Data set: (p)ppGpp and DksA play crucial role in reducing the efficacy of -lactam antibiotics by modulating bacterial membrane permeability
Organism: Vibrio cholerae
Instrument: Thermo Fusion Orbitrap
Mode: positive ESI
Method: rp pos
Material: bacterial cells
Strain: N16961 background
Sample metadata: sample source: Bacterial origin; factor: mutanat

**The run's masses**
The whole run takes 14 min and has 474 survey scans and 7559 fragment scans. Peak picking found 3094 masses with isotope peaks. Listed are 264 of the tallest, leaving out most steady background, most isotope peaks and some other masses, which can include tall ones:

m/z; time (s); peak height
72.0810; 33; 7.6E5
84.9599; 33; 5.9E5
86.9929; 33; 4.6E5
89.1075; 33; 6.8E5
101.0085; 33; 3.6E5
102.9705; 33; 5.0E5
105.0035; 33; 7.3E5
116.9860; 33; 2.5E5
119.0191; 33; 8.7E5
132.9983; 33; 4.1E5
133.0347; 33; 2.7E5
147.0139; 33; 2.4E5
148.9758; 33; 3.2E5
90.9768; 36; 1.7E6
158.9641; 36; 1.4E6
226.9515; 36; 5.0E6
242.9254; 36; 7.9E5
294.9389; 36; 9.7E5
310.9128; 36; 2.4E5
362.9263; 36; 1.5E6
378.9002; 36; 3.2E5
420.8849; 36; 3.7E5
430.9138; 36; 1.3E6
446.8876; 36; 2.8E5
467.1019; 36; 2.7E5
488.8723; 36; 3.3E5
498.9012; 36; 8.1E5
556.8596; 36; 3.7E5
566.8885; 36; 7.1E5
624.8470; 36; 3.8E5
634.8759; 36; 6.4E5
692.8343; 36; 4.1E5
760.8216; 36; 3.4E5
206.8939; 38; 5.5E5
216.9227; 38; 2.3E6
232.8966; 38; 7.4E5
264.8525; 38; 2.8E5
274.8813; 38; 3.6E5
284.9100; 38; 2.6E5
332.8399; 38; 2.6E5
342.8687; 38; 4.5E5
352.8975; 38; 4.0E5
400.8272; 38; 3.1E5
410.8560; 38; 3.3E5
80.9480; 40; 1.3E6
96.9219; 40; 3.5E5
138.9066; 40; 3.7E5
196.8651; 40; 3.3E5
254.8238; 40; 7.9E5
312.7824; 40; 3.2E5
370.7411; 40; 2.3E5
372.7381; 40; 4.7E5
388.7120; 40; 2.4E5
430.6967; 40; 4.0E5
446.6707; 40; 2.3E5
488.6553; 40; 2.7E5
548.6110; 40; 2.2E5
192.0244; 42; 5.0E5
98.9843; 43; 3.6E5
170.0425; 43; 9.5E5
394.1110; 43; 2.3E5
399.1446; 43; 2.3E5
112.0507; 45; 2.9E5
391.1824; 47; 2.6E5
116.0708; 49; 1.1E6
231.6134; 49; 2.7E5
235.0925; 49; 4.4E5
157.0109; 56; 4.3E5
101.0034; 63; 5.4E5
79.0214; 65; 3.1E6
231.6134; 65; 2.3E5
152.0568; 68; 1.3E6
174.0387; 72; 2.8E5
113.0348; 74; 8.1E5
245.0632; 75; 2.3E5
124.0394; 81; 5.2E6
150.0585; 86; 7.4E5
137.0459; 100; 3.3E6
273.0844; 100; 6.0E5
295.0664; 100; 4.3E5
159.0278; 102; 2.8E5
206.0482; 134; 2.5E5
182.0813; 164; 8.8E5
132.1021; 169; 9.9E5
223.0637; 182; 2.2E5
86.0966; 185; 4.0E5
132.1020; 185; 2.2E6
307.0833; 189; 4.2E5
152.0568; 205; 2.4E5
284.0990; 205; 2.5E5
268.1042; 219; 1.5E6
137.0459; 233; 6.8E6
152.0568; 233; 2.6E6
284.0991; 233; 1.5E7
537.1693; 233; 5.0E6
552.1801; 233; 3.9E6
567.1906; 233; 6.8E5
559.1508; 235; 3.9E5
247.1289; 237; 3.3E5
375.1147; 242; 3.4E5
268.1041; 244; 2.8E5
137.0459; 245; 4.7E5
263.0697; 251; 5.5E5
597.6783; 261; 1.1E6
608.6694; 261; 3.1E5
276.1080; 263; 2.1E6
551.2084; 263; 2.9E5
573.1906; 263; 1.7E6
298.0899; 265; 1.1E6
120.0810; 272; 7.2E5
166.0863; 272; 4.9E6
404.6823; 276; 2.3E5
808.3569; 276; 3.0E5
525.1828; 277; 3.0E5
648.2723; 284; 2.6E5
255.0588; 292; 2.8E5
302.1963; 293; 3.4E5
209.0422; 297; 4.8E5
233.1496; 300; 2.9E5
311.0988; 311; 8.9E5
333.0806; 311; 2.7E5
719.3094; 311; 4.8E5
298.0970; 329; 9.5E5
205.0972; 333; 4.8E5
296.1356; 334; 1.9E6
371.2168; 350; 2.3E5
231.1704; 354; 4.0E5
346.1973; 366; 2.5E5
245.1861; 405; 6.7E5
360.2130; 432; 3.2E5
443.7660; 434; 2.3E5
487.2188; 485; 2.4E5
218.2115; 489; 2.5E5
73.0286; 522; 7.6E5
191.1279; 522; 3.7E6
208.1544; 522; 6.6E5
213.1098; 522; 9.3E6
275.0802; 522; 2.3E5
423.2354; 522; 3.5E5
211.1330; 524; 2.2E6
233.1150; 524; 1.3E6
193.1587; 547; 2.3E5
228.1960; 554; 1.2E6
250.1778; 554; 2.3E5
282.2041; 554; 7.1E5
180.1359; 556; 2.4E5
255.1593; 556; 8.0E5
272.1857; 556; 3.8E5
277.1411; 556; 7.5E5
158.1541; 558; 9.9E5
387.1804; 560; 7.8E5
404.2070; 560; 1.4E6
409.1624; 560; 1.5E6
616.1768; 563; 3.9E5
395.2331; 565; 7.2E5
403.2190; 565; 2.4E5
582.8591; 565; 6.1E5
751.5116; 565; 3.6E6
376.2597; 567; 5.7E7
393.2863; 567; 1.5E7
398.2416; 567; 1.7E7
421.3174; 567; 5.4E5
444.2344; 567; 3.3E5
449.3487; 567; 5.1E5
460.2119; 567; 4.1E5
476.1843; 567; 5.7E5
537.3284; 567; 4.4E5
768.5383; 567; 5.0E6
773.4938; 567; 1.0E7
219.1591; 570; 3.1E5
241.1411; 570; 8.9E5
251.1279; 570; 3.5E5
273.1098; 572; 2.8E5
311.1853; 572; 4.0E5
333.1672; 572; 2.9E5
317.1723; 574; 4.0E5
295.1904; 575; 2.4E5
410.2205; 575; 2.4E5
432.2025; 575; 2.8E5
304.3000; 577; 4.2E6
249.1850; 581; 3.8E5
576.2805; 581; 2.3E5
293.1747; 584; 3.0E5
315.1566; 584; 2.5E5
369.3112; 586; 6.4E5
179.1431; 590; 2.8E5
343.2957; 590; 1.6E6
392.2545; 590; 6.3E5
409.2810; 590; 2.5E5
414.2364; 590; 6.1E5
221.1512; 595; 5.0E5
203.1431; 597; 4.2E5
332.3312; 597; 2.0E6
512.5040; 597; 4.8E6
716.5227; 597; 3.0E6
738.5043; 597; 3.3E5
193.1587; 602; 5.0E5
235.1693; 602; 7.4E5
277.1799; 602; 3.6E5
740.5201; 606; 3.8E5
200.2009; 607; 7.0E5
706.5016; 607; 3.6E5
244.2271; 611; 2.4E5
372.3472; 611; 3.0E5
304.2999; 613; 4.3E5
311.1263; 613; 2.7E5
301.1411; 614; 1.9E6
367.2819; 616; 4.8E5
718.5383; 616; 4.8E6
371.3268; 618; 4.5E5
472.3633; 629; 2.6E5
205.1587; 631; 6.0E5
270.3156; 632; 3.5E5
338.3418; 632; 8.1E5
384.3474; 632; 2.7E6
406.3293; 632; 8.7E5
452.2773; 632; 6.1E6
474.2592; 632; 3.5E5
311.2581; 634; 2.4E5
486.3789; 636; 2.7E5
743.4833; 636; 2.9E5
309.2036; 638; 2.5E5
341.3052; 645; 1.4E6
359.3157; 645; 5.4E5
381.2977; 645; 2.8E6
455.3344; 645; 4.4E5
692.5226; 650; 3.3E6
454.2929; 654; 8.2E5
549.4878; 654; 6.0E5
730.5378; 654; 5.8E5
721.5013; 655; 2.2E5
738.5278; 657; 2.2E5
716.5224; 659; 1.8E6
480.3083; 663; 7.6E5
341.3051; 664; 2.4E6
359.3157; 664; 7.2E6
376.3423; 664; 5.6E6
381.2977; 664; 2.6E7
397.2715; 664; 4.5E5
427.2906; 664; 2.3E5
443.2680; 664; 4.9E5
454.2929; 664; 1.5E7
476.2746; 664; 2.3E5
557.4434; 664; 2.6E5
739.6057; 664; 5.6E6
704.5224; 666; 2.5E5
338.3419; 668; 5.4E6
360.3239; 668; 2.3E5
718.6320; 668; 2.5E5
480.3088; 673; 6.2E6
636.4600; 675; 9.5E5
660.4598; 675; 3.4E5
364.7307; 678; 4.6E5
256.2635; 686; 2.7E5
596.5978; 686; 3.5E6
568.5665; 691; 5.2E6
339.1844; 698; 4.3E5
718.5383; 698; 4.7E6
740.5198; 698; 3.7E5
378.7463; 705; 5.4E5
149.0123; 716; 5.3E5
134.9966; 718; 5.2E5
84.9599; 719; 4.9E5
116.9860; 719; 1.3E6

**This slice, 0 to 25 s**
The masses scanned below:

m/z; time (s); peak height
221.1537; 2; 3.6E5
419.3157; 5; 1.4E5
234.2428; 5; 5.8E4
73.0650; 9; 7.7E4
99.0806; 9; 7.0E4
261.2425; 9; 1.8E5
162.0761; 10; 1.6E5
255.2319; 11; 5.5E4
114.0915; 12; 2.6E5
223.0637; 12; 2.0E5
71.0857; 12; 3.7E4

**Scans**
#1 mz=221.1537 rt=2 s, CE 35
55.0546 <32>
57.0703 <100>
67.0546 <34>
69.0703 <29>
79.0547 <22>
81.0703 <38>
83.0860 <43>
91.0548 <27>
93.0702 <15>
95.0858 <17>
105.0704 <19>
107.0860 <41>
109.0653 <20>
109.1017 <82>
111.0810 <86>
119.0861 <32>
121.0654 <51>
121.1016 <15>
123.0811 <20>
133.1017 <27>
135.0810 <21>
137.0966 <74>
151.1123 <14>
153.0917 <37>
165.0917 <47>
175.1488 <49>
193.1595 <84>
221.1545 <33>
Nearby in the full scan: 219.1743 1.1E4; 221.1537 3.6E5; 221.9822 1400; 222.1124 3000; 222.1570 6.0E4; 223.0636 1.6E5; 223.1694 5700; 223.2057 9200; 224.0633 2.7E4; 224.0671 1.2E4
Composition C14H21O2+; not identified further.
Peak formulas, by exact mass: 55.0546: C4H7+; 57.0703: C4H9+; 67.0546: C5H7+; 69.0703: C5H9+; 79.0547: C6H7+; 81.0703: C6H9+; 83.0860: C6H11+; 91.0548: C7H7+; 93.0702: C7H9+; 95.0858: C7H11+; 105.0704: C8H9+; 107.0860: C8H11+; 109.0653: C7H9O+; 109.1017: C8H13+; 111.0810: C7H11O+; 119.0861: C9H11+; 121.0654: C8H9O+; 121.1016: C9H13+; 123.0811: C8H11O+; 133.1017: C10H13+; 135.0810: C9H11O+; 137.0966: C9H13O+; 151.1123: C10H15O+; 153.0917: C9H13O2+; 165.0917: C10H13O2+; 175.1488: C13H19+; 193.1595: C13H21O+; 221.1545: C14H21O2+ precursor

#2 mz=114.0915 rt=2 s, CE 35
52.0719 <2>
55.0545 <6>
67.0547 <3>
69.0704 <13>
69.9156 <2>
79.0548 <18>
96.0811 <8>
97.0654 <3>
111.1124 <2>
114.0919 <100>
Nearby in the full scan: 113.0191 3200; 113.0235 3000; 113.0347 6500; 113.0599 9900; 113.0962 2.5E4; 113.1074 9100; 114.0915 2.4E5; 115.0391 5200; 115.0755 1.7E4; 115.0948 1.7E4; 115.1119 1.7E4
Composition C6H12NO+; not identified further.
Peak formulas, by exact mass: 55.0545: C4H7+; 67.0547: C5H7+; 69.0704: C5H9+; 79.0548: C6H7+; 96.0811: C6H10N+; 97.0654: C6H9O+; 114.0919: C6H12NO+ precursor

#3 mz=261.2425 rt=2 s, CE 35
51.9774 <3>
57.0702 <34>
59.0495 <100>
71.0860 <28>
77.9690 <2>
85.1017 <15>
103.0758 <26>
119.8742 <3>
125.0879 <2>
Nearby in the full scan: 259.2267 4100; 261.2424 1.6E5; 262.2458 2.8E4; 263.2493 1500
C15H33O3+; most likely C15H32O3 as [M+H]+. No structure assigned.
Structure candidates for C15H32O3 [M+H]+, most likely first: 1-[2-(2-methoxyethoxy)ethoxy]decane, CCCCCCCCCCOCCOCCOC, p=45%; not listed, p=55%
Peak formulas, by exact mass: 57.0702: C4H9+; 59.0495: C3H7O+; 71.0860: C5H11+; 85.1017: C6H13+; 103.0758: C5H11O2+

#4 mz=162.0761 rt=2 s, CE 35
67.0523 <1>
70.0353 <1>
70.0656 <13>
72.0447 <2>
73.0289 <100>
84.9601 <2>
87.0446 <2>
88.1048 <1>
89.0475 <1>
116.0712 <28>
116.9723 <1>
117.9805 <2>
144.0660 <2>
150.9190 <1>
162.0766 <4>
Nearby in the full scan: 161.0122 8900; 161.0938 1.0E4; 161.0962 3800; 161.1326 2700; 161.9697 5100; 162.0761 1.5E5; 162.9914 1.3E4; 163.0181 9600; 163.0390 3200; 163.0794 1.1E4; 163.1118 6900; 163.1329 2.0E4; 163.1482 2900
Composition C6H12NO4+; not identified further.
Peak formulas, by exact mass: 70.0656: C4H8N+; 73.0289: C3H5O2+; 116.0712: C5H10NO2+; 162.0766: C6H12NO4+ precursor

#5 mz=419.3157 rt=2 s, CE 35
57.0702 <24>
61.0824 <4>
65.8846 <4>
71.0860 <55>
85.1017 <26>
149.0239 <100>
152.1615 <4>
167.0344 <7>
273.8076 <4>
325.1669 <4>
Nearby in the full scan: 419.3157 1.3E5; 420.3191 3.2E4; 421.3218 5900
Level 4: C26H42O4 | [M+H]+.
Peak formulas, by exact mass: 57.0702: C4H9+; 71.0860: C5H11+; 85.1017: C6H13+; 149.0239: C8H5O3+; 167.0344: C8H7O4+

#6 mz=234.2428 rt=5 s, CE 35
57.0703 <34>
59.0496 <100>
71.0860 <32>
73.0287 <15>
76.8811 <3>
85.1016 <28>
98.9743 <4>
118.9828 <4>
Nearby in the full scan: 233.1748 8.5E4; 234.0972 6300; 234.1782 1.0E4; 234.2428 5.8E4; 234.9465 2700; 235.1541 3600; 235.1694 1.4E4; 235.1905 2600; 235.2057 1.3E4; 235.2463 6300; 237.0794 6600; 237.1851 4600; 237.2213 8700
C13H32NO2+; most likely C13H28O2 as [M+NH4]+. No structure assigned.
Peak formulas, by exact mass: 57.0703: C4H9+; 59.0496: C3H7O+; 71.0860: C5H11+; 85.1016: C6H13+

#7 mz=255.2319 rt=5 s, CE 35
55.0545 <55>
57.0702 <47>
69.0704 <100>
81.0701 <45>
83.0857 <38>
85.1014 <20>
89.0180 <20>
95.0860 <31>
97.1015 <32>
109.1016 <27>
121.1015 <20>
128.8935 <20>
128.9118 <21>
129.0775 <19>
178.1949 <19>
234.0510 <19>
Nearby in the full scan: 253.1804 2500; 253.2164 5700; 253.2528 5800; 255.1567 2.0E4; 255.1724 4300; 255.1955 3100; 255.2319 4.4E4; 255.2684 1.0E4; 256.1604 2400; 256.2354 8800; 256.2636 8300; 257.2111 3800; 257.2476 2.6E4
Composition C16H31O2+; not identified further.
Peak formulas, by exact mass: 55.0545: C4H7+; 57.0702: C4H9+; 69.0704: C5H9+; 81.0701: C6H9+; 83.0857: C6H11+; 85.1014: C6H13+; 95.0860: C7H11+; 97.1015: C7H13+; 109.1016: C8H13+; 121.1015: C9H13+

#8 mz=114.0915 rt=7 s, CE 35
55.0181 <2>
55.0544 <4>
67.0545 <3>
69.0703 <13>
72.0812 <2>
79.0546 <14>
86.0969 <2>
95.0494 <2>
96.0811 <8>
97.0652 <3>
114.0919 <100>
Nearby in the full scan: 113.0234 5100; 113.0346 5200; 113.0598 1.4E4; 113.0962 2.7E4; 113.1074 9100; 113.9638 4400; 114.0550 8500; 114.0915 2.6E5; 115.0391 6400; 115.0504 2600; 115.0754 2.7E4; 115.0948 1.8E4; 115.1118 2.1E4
Composition C6H12NO+; not identified further.
Peak formulas, by exact mass: 55.0181: C3H3O+; 55.0544: C4H7+; 67.0545: C5H7+; 69.0703: C5H9+; 72.0812: C4H10N+; 79.0546: C6H7+; 86.0969: C5H12N+; 96.0811: C6H10N+; 97.0652: C6H9O+; 114.0919: C6H12NO+ precursor

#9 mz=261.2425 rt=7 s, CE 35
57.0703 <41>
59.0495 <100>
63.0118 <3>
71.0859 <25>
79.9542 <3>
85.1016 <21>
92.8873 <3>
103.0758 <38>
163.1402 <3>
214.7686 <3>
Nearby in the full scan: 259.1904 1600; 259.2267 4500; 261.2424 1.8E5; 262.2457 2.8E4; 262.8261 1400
C15H33O3+; most likely C15H32O3 as [M+H]+. No structure assigned. Likely class: Organooxygen compounds.
Structure candidates for C15H32O3 [M+H]+, most likely first: 1-[2-(2-methoxyethoxy)ethoxy]decane, CCCCCCCCCCOCCOCCOC, p=45%; not listed, p=55%
Peak formulas, by exact mass: 57.0703: C4H9+; 59.0495: C3H7O+; 71.0859: C5H11+; 85.1016: C6H13+; 103.0758: C5H11O2+

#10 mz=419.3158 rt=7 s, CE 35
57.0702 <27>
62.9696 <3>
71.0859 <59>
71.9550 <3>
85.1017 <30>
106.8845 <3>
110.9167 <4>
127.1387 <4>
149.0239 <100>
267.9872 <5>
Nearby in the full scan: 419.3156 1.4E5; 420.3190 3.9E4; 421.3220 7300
Ion C26H43O4+; neutral C26H42O4, RDBE 6; structure open.
Peak formulas, by exact mass: 57.0702: C4H9+; 71.0859: C5H11+; 85.1017: C6H13+; 149.0239: C8H5O3+

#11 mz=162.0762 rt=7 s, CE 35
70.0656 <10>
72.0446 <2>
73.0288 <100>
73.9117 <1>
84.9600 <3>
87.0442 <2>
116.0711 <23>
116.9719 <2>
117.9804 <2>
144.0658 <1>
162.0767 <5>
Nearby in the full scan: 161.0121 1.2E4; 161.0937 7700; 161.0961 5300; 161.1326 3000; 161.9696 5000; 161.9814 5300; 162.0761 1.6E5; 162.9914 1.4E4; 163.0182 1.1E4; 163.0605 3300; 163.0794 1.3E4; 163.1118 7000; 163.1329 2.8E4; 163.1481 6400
Composition C6H12NO4+; not identified further.
Peak formulas, by exact mass: 70.0656: C4H8N+; 73.0288: C3H5O2+; 116.0711: C5H10NO2+; 162.0767: C6H12NO4+ precursor

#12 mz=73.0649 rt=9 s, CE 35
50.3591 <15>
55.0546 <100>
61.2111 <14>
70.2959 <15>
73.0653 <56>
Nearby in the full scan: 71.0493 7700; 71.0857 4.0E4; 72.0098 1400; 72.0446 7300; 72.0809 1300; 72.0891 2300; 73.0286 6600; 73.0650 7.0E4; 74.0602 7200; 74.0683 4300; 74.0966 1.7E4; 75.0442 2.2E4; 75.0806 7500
Composition C4H9O+; not identified further. A better scan would help confirm this.
Structure candidates for C4H8O [M+H]+, most likely first: 2-methylpropanal, CC(C)C=O, p=13%; Butanone, CCC(C)=O, p=7%; Butanal, CCCC=O, p=3%; not listed, p=77%
Peak formulas, by exact mass: 55.0546: C4H7+; 73.0653: C4H9O+ precursor

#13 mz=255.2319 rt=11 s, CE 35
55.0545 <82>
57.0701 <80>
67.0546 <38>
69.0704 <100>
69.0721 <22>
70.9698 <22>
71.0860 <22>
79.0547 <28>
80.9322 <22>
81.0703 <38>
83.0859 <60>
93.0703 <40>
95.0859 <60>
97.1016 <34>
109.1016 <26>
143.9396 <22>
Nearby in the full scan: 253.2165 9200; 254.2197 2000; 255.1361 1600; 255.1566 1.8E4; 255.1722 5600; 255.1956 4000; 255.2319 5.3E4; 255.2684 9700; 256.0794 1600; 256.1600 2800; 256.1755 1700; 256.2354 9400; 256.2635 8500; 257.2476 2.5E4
Composition C16H31O2+; not identified further. Likely class: Fatty Acyls.
Peak formulas, by exact mass: 55.0545: C4H7+; 57.0701: C4H9+; 67.0546: C5H7+; 69.0704: C5H9+; 71.0860: C5H11+; 79.0547: C6H7+; 81.0703: C6H9+; 83.0859: C6H11+; 93.0703: C7H9+; 95.0859: C7H11+; 97.1016: C7H13+; 109.1016: C8H13+

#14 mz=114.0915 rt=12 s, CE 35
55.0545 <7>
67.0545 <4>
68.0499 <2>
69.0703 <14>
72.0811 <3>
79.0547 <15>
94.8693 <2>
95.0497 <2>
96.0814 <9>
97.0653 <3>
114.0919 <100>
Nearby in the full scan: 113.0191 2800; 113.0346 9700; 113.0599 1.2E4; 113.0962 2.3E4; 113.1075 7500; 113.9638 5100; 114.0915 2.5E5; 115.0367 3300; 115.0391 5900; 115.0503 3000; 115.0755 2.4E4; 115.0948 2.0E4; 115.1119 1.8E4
Composition C6H12NO+; not identified further.
Peak formulas, by exact mass: 55.0545: C4H7+; 67.0545: C5H7+; 68.0499: C4H6N+; 69.0703: C5H9+; 72.0811: C4H10N+; 79.0547: C6H7+; 96.0814: C6H10N+; 97.0653: C6H9O+; 114.0919: C6H12NO+ precursor

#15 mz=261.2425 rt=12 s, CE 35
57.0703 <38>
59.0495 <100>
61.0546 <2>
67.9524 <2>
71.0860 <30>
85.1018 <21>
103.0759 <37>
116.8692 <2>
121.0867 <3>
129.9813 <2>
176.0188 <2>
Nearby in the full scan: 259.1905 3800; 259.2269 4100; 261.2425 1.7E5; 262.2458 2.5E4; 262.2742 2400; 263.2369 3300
C15H33O3+; most likely C15H32O3 as [M+H]+. No structure assigned.
Structure candidates for C15H32O3 [M+H]+, most likely first: 1-[2-(2-methoxyethoxy)ethoxy]decane, CCCCCCCCCCOCCOCCOC, p=45%; not listed, p=55%
Peak formulas, by exact mass: 57.0703: C4H9+; 59.0495: C3H7O+; 71.0860: C5H11+; 85.1018: C6H13+; 103.0759: C5H11O2+

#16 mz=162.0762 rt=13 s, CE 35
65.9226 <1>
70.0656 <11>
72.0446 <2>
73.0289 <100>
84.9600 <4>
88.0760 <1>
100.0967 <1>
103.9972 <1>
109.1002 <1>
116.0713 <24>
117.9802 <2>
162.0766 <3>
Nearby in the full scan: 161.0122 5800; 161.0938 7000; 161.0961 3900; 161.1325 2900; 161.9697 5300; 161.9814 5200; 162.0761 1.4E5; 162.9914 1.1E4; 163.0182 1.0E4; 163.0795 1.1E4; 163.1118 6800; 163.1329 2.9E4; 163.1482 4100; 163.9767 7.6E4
Composition C6H12NO4+; not identified further.
Peak formulas, by exact mass: 70.0656: C4H8N+; 73.0289: C3H5O2+; 116.0713: C5H10NO2+; 162.0766: C6H12NO4+ precursor

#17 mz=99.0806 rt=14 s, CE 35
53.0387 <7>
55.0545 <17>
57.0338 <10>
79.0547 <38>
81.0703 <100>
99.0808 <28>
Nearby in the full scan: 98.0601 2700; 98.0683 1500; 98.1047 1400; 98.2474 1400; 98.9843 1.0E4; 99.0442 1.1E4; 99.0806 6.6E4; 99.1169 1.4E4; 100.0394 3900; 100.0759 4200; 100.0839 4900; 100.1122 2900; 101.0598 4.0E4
C6H11O+; most likely C6H10O as [M+H]+. No structure assigned.
Structure candidates for C6H10O [M+H]+, most likely first: Cyclohexanone, O=C1CCCCC1, p=22%; 3-methylcyclopentanone, CC1CCC(=O)C1, p=8%; 4-hexen-3-one, CC=CC(=O)CC, p=7%; not listed, p=63%
Peak formulas, by exact mass: 53.0387: C4H5+; 55.0545: C4H7+; 57.0338: C3H5O+; 81.0703: C6H9+; 99.0808: C6H11O+ precursor

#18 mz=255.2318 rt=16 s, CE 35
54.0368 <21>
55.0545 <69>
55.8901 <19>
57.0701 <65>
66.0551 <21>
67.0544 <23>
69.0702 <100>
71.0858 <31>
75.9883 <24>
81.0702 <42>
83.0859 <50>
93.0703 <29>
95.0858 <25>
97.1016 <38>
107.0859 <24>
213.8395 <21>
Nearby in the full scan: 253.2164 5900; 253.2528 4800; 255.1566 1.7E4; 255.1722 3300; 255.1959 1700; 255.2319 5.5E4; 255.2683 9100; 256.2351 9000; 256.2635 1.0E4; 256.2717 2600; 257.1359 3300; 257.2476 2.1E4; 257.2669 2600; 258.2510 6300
Composition C16H31O2+; not identified further. Likely class: Fatty Acyls.
Peak formulas, by exact mass: 55.0545: C4H7+; 57.0701: C4H9+; 67.0544: C5H7+; 69.0702: C5H9+; 71.0858: C5H11+; 81.0702: C6H9+; 83.0859: C6H11+; 93.0703: C7H9+; 95.0858: C7H11+; 97.1016: C7H13+; 107.0859: C8H11+

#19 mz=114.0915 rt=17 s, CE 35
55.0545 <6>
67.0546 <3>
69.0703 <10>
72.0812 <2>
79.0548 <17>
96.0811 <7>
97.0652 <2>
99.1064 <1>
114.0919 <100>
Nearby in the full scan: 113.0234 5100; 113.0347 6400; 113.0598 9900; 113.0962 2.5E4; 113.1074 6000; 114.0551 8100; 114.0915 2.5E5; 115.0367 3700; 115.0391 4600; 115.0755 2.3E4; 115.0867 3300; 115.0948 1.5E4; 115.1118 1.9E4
Composition C6H12NO+; not identified further.
Peak formulas, by exact mass: 55.0545: C4H7+; 67.0546: C5H7+; 69.0703: C5H9+; 72.0812: C4H10N+; 79.0548: C6H7+; 96.0811: C6H10N+; 97.0652: C6H9O+; 114.0919: C6H12NO+ precursor

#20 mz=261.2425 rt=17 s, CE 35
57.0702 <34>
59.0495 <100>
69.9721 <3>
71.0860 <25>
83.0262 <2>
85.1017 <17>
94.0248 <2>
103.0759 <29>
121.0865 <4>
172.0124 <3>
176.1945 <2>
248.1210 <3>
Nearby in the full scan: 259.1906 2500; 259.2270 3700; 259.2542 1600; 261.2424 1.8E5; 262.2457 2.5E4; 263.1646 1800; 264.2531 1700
C15H33O3+; most likely C15H32O3 as [M+H]+. No structure assigned. Likely class: Organooxygen compounds.
Structure candidates for C15H32O3 [M+H]+, most likely first: 1-[2-(2-methoxyethoxy)ethoxy]decane, CCCCCCCCCCOCCOCCOC, p=45%; not listed, p=55%
Peak formulas, by exact mass: 57.0702: C4H9+; 59.0495: C3H7O+; 71.0860: C5H11+; 85.1017: C6H13+; 103.0759: C5H11O2+

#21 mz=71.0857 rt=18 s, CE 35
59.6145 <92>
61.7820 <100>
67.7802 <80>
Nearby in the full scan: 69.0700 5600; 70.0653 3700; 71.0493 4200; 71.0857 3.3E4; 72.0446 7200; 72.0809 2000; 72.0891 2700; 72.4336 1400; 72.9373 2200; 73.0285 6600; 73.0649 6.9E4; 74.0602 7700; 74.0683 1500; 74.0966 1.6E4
Composition C5H11+; not identified further. May be an in-source fragment. Much of the strong signal is not assigned to this ion.

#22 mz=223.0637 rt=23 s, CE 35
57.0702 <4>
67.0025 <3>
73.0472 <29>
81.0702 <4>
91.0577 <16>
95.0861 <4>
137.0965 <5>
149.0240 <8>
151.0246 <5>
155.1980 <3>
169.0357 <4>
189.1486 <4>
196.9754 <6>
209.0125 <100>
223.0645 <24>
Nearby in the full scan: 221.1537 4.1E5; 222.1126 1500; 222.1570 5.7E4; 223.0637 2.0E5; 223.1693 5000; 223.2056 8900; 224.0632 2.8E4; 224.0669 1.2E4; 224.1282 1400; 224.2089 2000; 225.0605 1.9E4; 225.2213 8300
Reads as metal adduct ion.

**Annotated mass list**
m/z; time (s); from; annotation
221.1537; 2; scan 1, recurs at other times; C14H21O2+ (perhaps background, or a peak's tail)
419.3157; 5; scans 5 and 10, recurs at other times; probably C26H42O4 [M+H]+ (perhaps background, or a peak's tail)
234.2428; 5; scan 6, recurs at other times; probably C13H28O2 [M+NH4]+ (perhaps background, or a peak's tail)
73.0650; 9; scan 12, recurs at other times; probably C4H9O+ (perhaps background, or a peak's tail)
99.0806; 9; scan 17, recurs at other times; probably C6H10O [M+H]+ (perhaps background, or a peak's tail)
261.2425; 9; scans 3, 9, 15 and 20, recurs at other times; probably C15H32O3 [M+H]+ (perhaps background, or a peak's tail)
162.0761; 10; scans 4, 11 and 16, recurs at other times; C6H12NO4+ (perhaps background, or a peak's tail)
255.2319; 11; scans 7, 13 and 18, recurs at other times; C16H31O2+ (perhaps background, or a peak's tail)
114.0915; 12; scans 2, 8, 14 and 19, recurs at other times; C6H12NO+ (perhaps background, or a peak's tail)
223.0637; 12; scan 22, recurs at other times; probably a metal adduct ion (perhaps background, or a peak's tail)
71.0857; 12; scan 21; probably C5H11+ (the spectrum may be mixed)